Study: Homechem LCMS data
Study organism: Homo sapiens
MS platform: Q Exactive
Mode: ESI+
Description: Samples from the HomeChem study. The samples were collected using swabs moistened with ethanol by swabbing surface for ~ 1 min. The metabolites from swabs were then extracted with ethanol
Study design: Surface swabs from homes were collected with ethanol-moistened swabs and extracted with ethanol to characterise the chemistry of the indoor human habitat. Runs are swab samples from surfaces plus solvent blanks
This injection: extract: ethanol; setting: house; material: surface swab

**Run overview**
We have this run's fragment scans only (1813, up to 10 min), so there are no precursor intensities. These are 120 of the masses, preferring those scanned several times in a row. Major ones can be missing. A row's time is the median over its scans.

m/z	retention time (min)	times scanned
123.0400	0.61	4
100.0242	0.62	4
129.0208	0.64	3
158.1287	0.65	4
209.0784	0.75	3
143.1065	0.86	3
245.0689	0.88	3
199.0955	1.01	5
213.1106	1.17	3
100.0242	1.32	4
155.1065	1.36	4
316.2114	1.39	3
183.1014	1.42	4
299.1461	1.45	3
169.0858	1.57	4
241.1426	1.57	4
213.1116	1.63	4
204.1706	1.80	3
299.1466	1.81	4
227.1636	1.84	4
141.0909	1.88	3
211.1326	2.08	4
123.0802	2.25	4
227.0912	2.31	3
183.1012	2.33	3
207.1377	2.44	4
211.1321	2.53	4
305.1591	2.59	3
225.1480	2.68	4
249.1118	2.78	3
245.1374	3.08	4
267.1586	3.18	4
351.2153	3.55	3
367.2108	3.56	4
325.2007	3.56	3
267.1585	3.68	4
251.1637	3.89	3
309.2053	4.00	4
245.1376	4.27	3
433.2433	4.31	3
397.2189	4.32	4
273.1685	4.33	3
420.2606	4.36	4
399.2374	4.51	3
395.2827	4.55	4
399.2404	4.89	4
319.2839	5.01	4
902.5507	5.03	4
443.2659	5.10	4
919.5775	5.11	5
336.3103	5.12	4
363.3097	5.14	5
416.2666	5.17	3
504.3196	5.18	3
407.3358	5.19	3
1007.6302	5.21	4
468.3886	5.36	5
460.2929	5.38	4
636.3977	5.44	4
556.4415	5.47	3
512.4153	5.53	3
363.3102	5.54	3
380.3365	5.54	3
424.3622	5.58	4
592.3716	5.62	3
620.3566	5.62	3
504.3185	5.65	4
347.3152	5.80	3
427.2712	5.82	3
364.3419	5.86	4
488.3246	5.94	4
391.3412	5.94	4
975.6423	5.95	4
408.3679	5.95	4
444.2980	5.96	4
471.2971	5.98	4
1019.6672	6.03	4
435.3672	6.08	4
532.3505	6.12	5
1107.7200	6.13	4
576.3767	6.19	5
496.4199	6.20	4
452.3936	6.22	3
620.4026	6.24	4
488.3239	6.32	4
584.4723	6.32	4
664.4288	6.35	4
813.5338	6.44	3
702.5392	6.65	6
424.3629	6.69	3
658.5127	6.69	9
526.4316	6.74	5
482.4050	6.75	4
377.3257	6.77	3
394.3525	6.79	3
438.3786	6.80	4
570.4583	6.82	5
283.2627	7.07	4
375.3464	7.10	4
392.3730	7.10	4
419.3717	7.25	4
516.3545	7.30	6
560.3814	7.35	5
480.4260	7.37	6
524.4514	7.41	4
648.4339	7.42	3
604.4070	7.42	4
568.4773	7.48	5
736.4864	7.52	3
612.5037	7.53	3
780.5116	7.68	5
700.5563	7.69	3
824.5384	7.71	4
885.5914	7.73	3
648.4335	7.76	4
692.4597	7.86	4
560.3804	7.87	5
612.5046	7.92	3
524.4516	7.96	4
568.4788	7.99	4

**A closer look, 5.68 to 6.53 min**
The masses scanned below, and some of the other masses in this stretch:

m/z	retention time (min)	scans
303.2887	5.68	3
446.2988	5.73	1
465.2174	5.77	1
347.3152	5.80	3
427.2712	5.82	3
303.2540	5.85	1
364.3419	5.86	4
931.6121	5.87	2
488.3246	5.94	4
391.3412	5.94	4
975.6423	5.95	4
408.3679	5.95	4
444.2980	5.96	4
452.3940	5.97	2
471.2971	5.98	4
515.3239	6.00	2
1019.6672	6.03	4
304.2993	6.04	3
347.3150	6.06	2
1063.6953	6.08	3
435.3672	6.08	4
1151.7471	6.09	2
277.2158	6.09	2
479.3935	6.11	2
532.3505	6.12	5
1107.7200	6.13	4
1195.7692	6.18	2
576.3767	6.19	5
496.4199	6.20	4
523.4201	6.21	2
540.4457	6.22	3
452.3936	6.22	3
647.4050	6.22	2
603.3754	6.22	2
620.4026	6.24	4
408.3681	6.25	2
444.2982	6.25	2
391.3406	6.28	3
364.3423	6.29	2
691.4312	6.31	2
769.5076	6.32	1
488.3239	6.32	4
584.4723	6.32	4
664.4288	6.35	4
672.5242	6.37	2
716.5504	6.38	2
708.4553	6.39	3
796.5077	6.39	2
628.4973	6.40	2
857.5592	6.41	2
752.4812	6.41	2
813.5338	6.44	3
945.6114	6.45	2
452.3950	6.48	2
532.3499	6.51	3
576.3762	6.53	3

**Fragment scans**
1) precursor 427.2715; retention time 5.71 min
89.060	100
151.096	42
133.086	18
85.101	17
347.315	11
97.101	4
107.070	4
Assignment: Ion C20H43O7S+, likely [M+H]+ of C20H42O7S; structure open. Likely class: Organic sulfuric acids and derivatives.
Peaks:
- m/z 347.315 C20H43O4+ loss of SO3
- m/z 151.096 C6H15O4+
- m/z 133.086 C6H13O3+
- m/z 107.070 C4H11O3+
- m/z 97.101 C7H13+
- m/z 89.060 C4H9O2+
- m/z 85.101 C6H13+
Possible structures for C20H42O7S [M+H]+ (probability):
- 2-[2-(2-tetradecoxyethoxy)ethoxy]ethyl hydrogen sulfate, CCCCCCCCCCCCCCOCCOCCOCCOS(=O)(=O)O 0.55
- something else 0.45

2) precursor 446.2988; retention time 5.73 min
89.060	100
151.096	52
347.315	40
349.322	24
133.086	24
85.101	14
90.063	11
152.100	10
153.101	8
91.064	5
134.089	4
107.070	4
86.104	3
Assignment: Small ions: 151.096 C6H15O4+, 133.086 C6H13O3+, 89.060 C4H9O2+, 85.101 C6H13+. No confident formula. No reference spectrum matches.

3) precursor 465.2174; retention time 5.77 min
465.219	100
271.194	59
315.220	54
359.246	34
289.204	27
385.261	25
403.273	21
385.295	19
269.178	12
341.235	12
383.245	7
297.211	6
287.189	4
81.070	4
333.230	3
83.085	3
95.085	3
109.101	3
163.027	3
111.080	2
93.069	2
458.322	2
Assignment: Precursor loses SO3 to 385.261. Small ions: 95.085 C7H11+, 83.085 C6H11+, 81.070 C6H9+. No confident formula. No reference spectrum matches.

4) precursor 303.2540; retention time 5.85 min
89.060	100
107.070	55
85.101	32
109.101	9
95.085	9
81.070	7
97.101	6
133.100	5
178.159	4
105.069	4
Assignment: Ion C17H35O4+, likely [M+H]+ of C17H34O4; structure open.
Peaks:
- m/z 133.100 C10H13+
- m/z 109.101 C8H13+
- m/z 107.070 C4H11O3+
- m/z 97.101 C7H13+
- m/z 95.085 C7H11+
- m/z 85.101 C6H13+
- m/z 81.070 C6H9+
Possible structures for C17H34O4 [M+H]+ (probability):
- 2-(2-hydroxyethoxy)ethyl tridecanoate, CCCCCCCCCCCCC(=O)OCCOCCO 0.15
- something else 0.85

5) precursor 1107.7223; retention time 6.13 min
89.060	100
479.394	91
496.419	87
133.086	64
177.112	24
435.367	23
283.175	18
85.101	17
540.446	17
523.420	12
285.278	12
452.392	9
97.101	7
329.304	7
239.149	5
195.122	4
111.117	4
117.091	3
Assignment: Small ions: 133.086 C6H13O3+, 97.101 C7H13+, 89.060 C4H9O2+, 85.101 C6H13+. No confident formula. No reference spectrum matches.

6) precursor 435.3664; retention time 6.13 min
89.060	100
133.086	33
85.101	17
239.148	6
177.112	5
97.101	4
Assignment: [M+H]+ of C24H50O6; a weak lead is CCCCCCCCCCCCCCOCCOCCOCCOCCOCCO or something close to it. Likely class: Organooxygen compounds.
Peaks:
- m/z 239.148 C10H23O6+
- m/z 85.101 C6H13+

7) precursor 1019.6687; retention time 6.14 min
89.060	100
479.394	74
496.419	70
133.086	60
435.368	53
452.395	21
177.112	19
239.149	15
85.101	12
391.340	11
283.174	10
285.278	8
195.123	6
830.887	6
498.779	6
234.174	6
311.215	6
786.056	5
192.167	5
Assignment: Small ions: 133.086 C6H13O3+, 89.060 C4H9O2+, 85.101 C6H13+. No confident formula. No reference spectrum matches.

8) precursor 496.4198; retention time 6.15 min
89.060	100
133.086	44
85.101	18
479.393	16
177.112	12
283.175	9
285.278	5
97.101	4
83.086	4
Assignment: [M+NH4]+ of C26H54O7; a weak lead is 3,6,9,12,15,18-Hexaoxadotriacontan-1-ol, CCCCCCCCCCCCCCOCCOCCOCCOCCOCCOCCO or something close to it. Likely class: Organooxygen compounds.
Peaks:
- m/z 479.393 C26H55O7+ loss of NH3
- m/z 283.175 C12H27O7+
- m/z 85.101 C6H13+

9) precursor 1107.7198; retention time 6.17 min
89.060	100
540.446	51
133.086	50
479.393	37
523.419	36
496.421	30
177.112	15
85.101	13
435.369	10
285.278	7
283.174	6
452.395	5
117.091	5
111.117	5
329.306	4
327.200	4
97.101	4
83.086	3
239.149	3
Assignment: Small ions: 133.086 C6H13O3+, 89.060 C4H9O2+, 85.101 C6H13+. No confident formula. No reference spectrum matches.

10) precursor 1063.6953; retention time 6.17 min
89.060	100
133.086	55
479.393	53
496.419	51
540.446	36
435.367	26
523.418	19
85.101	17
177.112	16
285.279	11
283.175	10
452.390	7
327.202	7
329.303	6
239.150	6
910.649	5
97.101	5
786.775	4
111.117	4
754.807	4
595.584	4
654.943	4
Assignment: Small ions: 133.086 C6H13O3+, 89.060 C4H9O2+, 85.101 C6H13+. No confident formula. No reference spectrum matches.

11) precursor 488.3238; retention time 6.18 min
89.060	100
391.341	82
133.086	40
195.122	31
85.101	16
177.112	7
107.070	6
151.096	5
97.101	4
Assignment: Likely CCCCCCCCCCCCCCOCCOCCOCCOCCOS(=O)(=O)O or a close isomer (C22H46O8S, [M+NH4]+). Likely class: Organic sulfuric acids and derivatives.
Peaks:
- m/z 391.341 C22H47O5+ loss of H3NO3S
- m/z 195.122 C8H19O5+
- m/z 177.112 C8H17O4+
- m/z 151.096 C6H15O4+
- m/z 133.086 C6H13O3+
- m/z 107.070 C4H11O3+
- m/z 89.060 C4H9O2+
- m/z 85.101 C6H13+

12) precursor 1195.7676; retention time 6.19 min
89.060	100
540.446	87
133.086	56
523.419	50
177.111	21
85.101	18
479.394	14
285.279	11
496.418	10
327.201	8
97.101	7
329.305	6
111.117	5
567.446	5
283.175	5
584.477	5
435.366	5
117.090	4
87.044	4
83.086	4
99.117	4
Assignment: Small ions: 133.086 C6H13O3+, 111.117 C8H15+, 97.101 C7H13+, 89.060 C4H9O2+, 85.101 C6H13+. No confident formula. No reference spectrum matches.

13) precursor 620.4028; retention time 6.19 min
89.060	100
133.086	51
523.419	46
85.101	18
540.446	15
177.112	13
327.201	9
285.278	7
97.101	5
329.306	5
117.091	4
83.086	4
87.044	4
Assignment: Likely CCCCCCCCCCCCCCOCCOCCOCCOCCOCCOCCOCCOS(=O)(=O)O or a close isomer (C28H58O11S, [M+NH4]+). Likely class: Organic sulfuric acids and derivatives.
Peaks:
- m/z 523.419 C28H59O8+ loss of H3NO3S
- m/z 329.306 C20H41O3+
- m/z 327.201 C14H31O8+
- m/z 285.278 C18H37O2+
- m/z 177.112 C8H17O4+
- m/z 133.086 C6H13O3+
- m/z 117.091 C6H13O2+
- m/z 97.101 C7H13+
- m/z 89.060 C4H9O2+
- m/z 85.101 C6H13+

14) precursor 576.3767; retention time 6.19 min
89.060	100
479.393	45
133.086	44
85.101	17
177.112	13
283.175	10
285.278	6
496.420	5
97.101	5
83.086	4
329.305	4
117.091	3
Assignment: [M+NH4]+ of C26H54O10S; a weak lead is CCCCCCCCCCCCCCOCCOCCOCCOCCOCCOCCOS(=O)(=O)O or something close to it. Likely class: Organic sulfuric acids and derivatives.
Peaks:
- m/z 479.393 C26H55O7+ loss of H3NO3S
- m/z 285.278 C18H37O2+
- m/z 283.175 C12H27O7+
- m/z 177.112 C8H17O4+
- m/z 133.086 C6H13O3+
- m/z 97.101 C7H13+
- m/z 89.060 C4H9O2+
- m/z 85.101 C6H13+

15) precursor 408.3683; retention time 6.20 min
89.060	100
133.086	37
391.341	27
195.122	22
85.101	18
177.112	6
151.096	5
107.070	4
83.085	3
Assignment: [M+NH4]+ of C22H46O5; a weak lead is 2-[2-[2-(2-tetradecoxyethoxy)ethoxy]ethoxy]ethanol, CCCCCCCCCCCCCCOCCOCCOCCOCCO or something close to it. Likely class: Organooxygen compounds.
Peaks:
- m/z 391.341 C22H47O5+ loss of NH3
- m/z 195.122 C8H19O5+
- m/z 151.096 C6H15O4+
- m/z 107.070 C4H11O3+
- m/z 85.101 C6H13+

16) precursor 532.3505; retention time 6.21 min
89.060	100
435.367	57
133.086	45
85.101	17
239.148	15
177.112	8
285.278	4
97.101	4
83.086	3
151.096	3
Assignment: [M+NH4]+ of C24H50O9S; a weak lead is CCCCCCCCCCCCCCOCCOCCOCCOCCOCCOS(=O)(=O)O or something close to it. Likely class: Organic sulfuric acids and derivatives.
Peaks:
- m/z 435.367 C24H51O6+ loss of H3NO3S
- m/z 285.278 C18H37O2+
- m/z 239.148 C10H23O6+
- m/z 177.112 C8H17O4+
- m/z 133.086 C6H13O3+
- m/z 89.060 C4H9O2+
- m/z 85.101 C6H13+

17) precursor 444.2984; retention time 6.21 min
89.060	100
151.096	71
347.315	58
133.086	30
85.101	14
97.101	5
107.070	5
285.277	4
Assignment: Likely 2-[2-(2-tetradecoxyethoxy)ethoxy]ethyl hydrogen sulfate, CCCCCCCCCCCCCCOCCOCCOCCOS(=O)(=O)O or a close isomer (C20H42O7S, [M+NH4]+). Likely class: Organic sulfuric acids and derivatives.
Peaks:
- m/z 347.315 C20H43O4+ loss of H3NO3S
- m/z 151.096 C6H15O4+
- m/z 133.086 C6H13O3+
- m/z 107.070 C4H11O3+
- m/z 97.101 C7H13+
- m/z 89.060 C4H9O2+
- m/z 85.101 C6H13+

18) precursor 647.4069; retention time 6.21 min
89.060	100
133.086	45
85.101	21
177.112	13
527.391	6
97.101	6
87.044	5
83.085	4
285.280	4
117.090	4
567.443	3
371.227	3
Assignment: Small ions: 133.086 C6H13O3+, 97.101 C7H13+, 89.060 C4H9O2+, 85.101 C6H13+. No confident formula. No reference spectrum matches.

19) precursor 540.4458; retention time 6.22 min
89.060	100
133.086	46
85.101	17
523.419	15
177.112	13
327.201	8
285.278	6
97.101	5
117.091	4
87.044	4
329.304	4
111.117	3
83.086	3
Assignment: [M+NH4]+ of C28H58O8; a weak lead is CCCCCCCCCCCCCCOCCOCCOCCOCCOCCOCCOCCO or something close to it. Likely class: Organooxygen compounds.
Peaks:
- m/z 523.419 C28H59O8+ loss of NH3
- m/z 327.201 C14H31O8+
- m/z 285.278 C18H37O2+
- m/z 117.091 C6H13O2+
- m/z 97.101 C7H13+
- m/z 87.044 C4H7O2+
- m/z 85.101 C6H13+

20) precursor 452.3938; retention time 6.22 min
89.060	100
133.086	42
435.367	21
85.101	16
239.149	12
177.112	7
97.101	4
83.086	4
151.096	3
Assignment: [M+NH4]+ of C24H50O6; a weak lead is CCCCCCCCCCCCCCOCCOCCOCCOCCOCCO or something close to it. Likely class: Organooxygen compounds.
Peaks:
- m/z 435.367 C24H51O6+ loss of NH3
- m/z 239.149 C10H23O6+
- m/z 97.101 C7H13+
- m/z 85.101 C6H13+

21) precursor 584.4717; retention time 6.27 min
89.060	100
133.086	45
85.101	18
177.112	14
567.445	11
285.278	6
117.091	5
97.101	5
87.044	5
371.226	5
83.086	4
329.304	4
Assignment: Composition C30H66NO9+; not identified further. Likely class: Organooxygen compounds.
Peaks:
- m/z 567.445 C30H63O9+ loss of NH3
- m/z 371.226 C16H35O9+
- m/z 285.278 C18H37O2+
- m/z 177.112 C8H17O4+
- m/z 133.086 C6H13O3+
- m/z 117.091 C6H13O2+
- m/z 97.101 C7H13+
- m/z 89.060 C4H9O2+
- m/z 87.044 C4H7O2+
- m/z 85.101 C6H13+

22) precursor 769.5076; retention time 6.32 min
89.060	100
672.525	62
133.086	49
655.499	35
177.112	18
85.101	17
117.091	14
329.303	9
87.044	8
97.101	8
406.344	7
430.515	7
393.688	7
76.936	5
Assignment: Small ions: 133.086 C6H13O3+, 117.091 C6H13O2+, 97.101 C7H13+, 89.060 C4H9O2+, 87.044 C4H7O2+, 85.101 C6H13+. No confident formula. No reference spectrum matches.

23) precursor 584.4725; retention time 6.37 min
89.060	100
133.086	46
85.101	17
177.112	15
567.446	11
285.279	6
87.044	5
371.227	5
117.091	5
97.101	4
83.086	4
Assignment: Composition C30H66NO9+; not identified further. Likely class: Organooxygen compounds.
Peaks:
- m/z 567.446 C30H63O9+ loss of NH3
- m/z 371.227 C16H35O9+
- m/z 285.279 C18H37O2+
- m/z 177.112 C8H17O4+
- m/z 133.086 C6H13O3+
- m/z 117.091 C6H13O2+
- m/z 97.101 C7H13+
- m/z 89.060 C4H9O2+
- m/z 87.044 C4H7O2+
- m/z 85.101 C6H13+
- m/z 83.086 C6H11+

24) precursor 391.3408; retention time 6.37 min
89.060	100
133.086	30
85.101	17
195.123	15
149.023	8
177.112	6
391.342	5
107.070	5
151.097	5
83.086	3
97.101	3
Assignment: Appears at about the same time as scan 15, and together they fit one molecule, C22H46O5, as [M+NH4]+ there and [M+H]+ here. The ion is then C22H47O5+.
Peaks:
- m/z 391.342 C22H47O5+ precursor
- m/z 195.123 C8H19O5+
- m/z 151.097 C6H15O4+
- m/z 107.070 C4H11O3+
- m/z 85.101 C6H13+

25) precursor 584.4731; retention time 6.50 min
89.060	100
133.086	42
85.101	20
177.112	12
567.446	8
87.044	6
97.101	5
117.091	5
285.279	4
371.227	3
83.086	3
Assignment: Composition C30H66NO9+; not identified further. Likely class: Organooxygen compounds.
Peaks:
- m/z 567.446 C30H63O9+ loss of NH3
- m/z 285.279 C18H37O2+
- m/z 177.112 C8H17O4+
- m/z 133.086 C6H13O3+
- m/z 117.091 C6H13O2+
- m/z 97.101 C7H13+
- m/z 89.060 C4H9O2+
- m/z 87.044 C4H7O2+
- m/z 85.101 C6H13+

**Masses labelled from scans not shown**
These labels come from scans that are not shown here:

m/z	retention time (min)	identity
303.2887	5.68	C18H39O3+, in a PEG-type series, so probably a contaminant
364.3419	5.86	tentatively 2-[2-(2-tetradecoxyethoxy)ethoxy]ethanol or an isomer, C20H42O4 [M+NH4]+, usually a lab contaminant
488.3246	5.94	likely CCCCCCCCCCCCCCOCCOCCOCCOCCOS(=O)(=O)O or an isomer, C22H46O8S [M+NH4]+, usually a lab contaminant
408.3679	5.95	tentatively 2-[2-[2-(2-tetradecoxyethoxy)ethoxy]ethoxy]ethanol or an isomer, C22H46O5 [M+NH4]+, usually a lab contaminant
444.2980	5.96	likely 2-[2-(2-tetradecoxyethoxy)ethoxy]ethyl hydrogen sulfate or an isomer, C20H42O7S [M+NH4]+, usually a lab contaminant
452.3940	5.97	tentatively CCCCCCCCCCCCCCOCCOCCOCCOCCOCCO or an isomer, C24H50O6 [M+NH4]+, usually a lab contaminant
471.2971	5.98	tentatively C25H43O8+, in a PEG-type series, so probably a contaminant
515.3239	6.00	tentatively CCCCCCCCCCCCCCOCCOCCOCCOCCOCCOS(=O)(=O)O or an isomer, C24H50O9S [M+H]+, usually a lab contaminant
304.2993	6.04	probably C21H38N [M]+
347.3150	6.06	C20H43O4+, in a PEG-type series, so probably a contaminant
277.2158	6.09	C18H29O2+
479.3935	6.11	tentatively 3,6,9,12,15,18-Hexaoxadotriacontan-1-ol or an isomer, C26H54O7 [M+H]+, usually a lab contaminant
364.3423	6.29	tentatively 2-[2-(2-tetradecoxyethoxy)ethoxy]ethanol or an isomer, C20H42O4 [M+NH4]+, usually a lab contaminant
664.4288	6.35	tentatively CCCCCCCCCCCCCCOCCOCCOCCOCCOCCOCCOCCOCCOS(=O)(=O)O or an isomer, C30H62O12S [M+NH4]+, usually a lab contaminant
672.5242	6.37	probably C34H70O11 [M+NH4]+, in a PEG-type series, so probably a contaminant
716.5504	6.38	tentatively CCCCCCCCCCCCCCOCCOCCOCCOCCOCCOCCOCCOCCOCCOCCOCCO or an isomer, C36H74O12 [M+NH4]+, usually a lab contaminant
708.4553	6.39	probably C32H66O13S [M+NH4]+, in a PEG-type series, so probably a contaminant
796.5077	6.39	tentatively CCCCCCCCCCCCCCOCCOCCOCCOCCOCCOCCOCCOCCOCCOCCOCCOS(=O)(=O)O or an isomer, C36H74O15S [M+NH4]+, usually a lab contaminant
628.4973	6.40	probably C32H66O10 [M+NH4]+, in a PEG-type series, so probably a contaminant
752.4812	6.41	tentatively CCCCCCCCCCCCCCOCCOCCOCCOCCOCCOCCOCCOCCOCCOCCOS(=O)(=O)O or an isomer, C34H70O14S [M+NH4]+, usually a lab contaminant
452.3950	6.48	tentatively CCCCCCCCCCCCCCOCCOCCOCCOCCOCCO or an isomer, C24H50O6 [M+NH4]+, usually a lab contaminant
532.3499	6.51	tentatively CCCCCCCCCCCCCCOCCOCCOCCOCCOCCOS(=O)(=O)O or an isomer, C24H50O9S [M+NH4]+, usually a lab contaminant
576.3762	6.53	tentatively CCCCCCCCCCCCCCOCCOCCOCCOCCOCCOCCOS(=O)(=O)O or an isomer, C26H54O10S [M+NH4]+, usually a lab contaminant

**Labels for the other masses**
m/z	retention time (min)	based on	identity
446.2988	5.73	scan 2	unassigned
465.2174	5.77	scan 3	unassigned
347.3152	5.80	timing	probably [M+H]+ of the molecule that gives 364.3419 (tentatively 2-[2-(2-tetradecoxyethoxy)ethoxy]ethanol or an isomer), usually a lab contaminant
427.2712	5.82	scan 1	probably C20H42O7S [M+H]+, in a PEG-type series, so probably a contaminant
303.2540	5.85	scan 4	probably C17H34O4 [M+H]+
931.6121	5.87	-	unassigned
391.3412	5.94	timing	probably [M+H]+ of the molecule that gives 408.3679 (C22H46O5), usually a lab contaminant
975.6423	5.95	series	probably a PEG-type polymer or detergent, in a series 44.026 Da apart in neutral mass
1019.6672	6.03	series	probably a PEG-type polymer or detergent, in a series 44.026 Da apart in neutral mass
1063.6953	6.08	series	probably a PEG-type polymer or detergent, in a series 44.026 Da apart in neutral mass
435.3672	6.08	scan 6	tentatively CCCCCCCCCCCCCCOCCOCCOCCOCCOCCO or an isomer, C24H50O6 [M+H]+, usually a lab contaminant
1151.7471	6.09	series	probably a PEG-type polymer or detergent, in a series 44.026 Da apart in neutral mass
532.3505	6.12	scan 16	tentatively CCCCCCCCCCCCCCOCCOCCOCCOCCOCCOS(=O)(=O)O or an isomer, C24H50O9S [M+NH4]+, usually a lab contaminant
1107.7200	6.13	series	probably a PEG-type polymer or detergent, in a series 44.026 Da apart in neutral mass
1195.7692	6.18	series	probably a PEG-type polymer or detergent, in a series 44.026 Da apart in neutral mass
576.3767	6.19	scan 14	tentatively CCCCCCCCCCCCCCOCCOCCOCCOCCOCCOCCOS(=O)(=O)O or an isomer, C26H54O10S [M+NH4]+, usually a lab contaminant
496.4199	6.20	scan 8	tentatively 3,6,9,12,15,18-Hexaoxadotriacontan-1-ol or an isomer, C26H54O7 [M+NH4]+, usually a lab contaminant
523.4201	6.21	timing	probably [M+H]+ of the molecule that gives 540.4457 (tentatively CCCCCCCCCCCCCCOCCOCCOCCOCCOCCOCCOCCO or an isomer), usually a lab contaminant
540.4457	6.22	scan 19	tentatively CCCCCCCCCCCCCCOCCOCCOCCOCCOCCOCCOCCO or an isomer, C28H58O8 [M+NH4]+, usually a lab contaminant
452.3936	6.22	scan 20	tentatively CCCCCCCCCCCCCCOCCOCCOCCOCCOCCO or an isomer, C24H50O6 [M+NH4]+, usually a lab contaminant
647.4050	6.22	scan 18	unassigned
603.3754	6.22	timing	probably [M+H]+ of the molecule that gives 620.4026 (C28H58O11S), usually a lab contaminant
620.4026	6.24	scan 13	likely CCCCCCCCCCCCCCOCCOCCOCCOCCOCCOCCOCCOS(=O)(=O)O or an isomer, C28H58O11S [M+NH4]+, usually a lab contaminant
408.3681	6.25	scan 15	tentatively 2-[2-[2-(2-tetradecoxyethoxy)ethoxy]ethoxy]ethanol or an isomer, C22H46O5 [M+NH4]+, usually a lab contaminant
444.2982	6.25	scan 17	likely 2-[2-(2-tetradecoxyethoxy)ethoxy]ethyl hydrogen sulfate or an isomer, C20H42O7S [M+NH4]+, usually a lab contaminant
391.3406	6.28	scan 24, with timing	probably [M+H]+ of the molecule that gives 408.3681 (C22H46O5), usually a lab contaminant
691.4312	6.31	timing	probably [M+H]+ of the molecule that gives 708.4553 (C32H66O13S), in a PEG-type series, so probably a contaminant
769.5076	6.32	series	probably a PEG-type polymer or detergent, in a series 44.026 Da apart in neutral mass
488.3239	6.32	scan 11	likely CCCCCCCCCCCCCCOCCOCCOCCOCCOS(=O)(=O)O or an isomer, C22H46O8S [M+NH4]+, usually a lab contaminant
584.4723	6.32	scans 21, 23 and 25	C30H66NO9+, in a PEG-type series, so probably a contaminant
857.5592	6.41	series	probably a PEG-type polymer or detergent, in a series 44.026 Da apart in neutral mass
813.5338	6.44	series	probably a PEG-type polymer or detergent, in a series 44.026 Da apart in neutral mass
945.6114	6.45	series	probably a PEG-type polymer or detergent, in a series 44.026 Da apart in neutral mass

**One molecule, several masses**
- At 5.86 min, 2 masses probably come from one molecule, tentatively 2-[2-(2-tetradecoxyethoxy)ethoxy]ethanol or an isomer (C20H42O4), usually a lab contaminant: 364.3419 [M+NH4]+ and 347.3152 [M+H]+.
- At 5.95 min, 2 masses probably come from one molecule, tentatively 2-[2-[2-(2-tetradecoxyethoxy)ethoxy]ethoxy]ethanol or an isomer (C22H46O5), usually a lab contaminant: 408.3679 [M+NH4]+ and 391.3412 [M+H]+.
- At 6.22 min, 2 masses probably come from one molecule, tentatively CCCCCCCCCCCCCCOCCOCCOCCOCCOCCOCCOCCO or an isomer (C28H58O8), usually a lab contaminant: 540.4457 [M+NH4]+ and 523.4201 [M+H]+.
- At 6.24 min, 2 masses probably come from one molecule, likely CCCCCCCCCCCCCCOCCOCCOCCOCCOCCOCCOCCOS(=O)(=O)O or an isomer (C28H58O11S), usually a lab contaminant: 620.4026 [M+NH4]+ and 603.3754 [M+H]+.
- At 6.25 min, 2 masses probably come from one molecule, tentatively 2-[2-[2-(2-tetradecoxyethoxy)ethoxy]ethoxy]ethanol or an isomer (C22H46O5), usually a lab contaminant: 408.3681 [M+NH4]+ and 391.3406 [M+H]+.
- At 6.39 min, 2 masses probably come from one molecule, C32H66O13S, in a PEG-type series, so probably a contaminant: 708.4553 [M+NH4]+ and 691.4312 [M+H]+.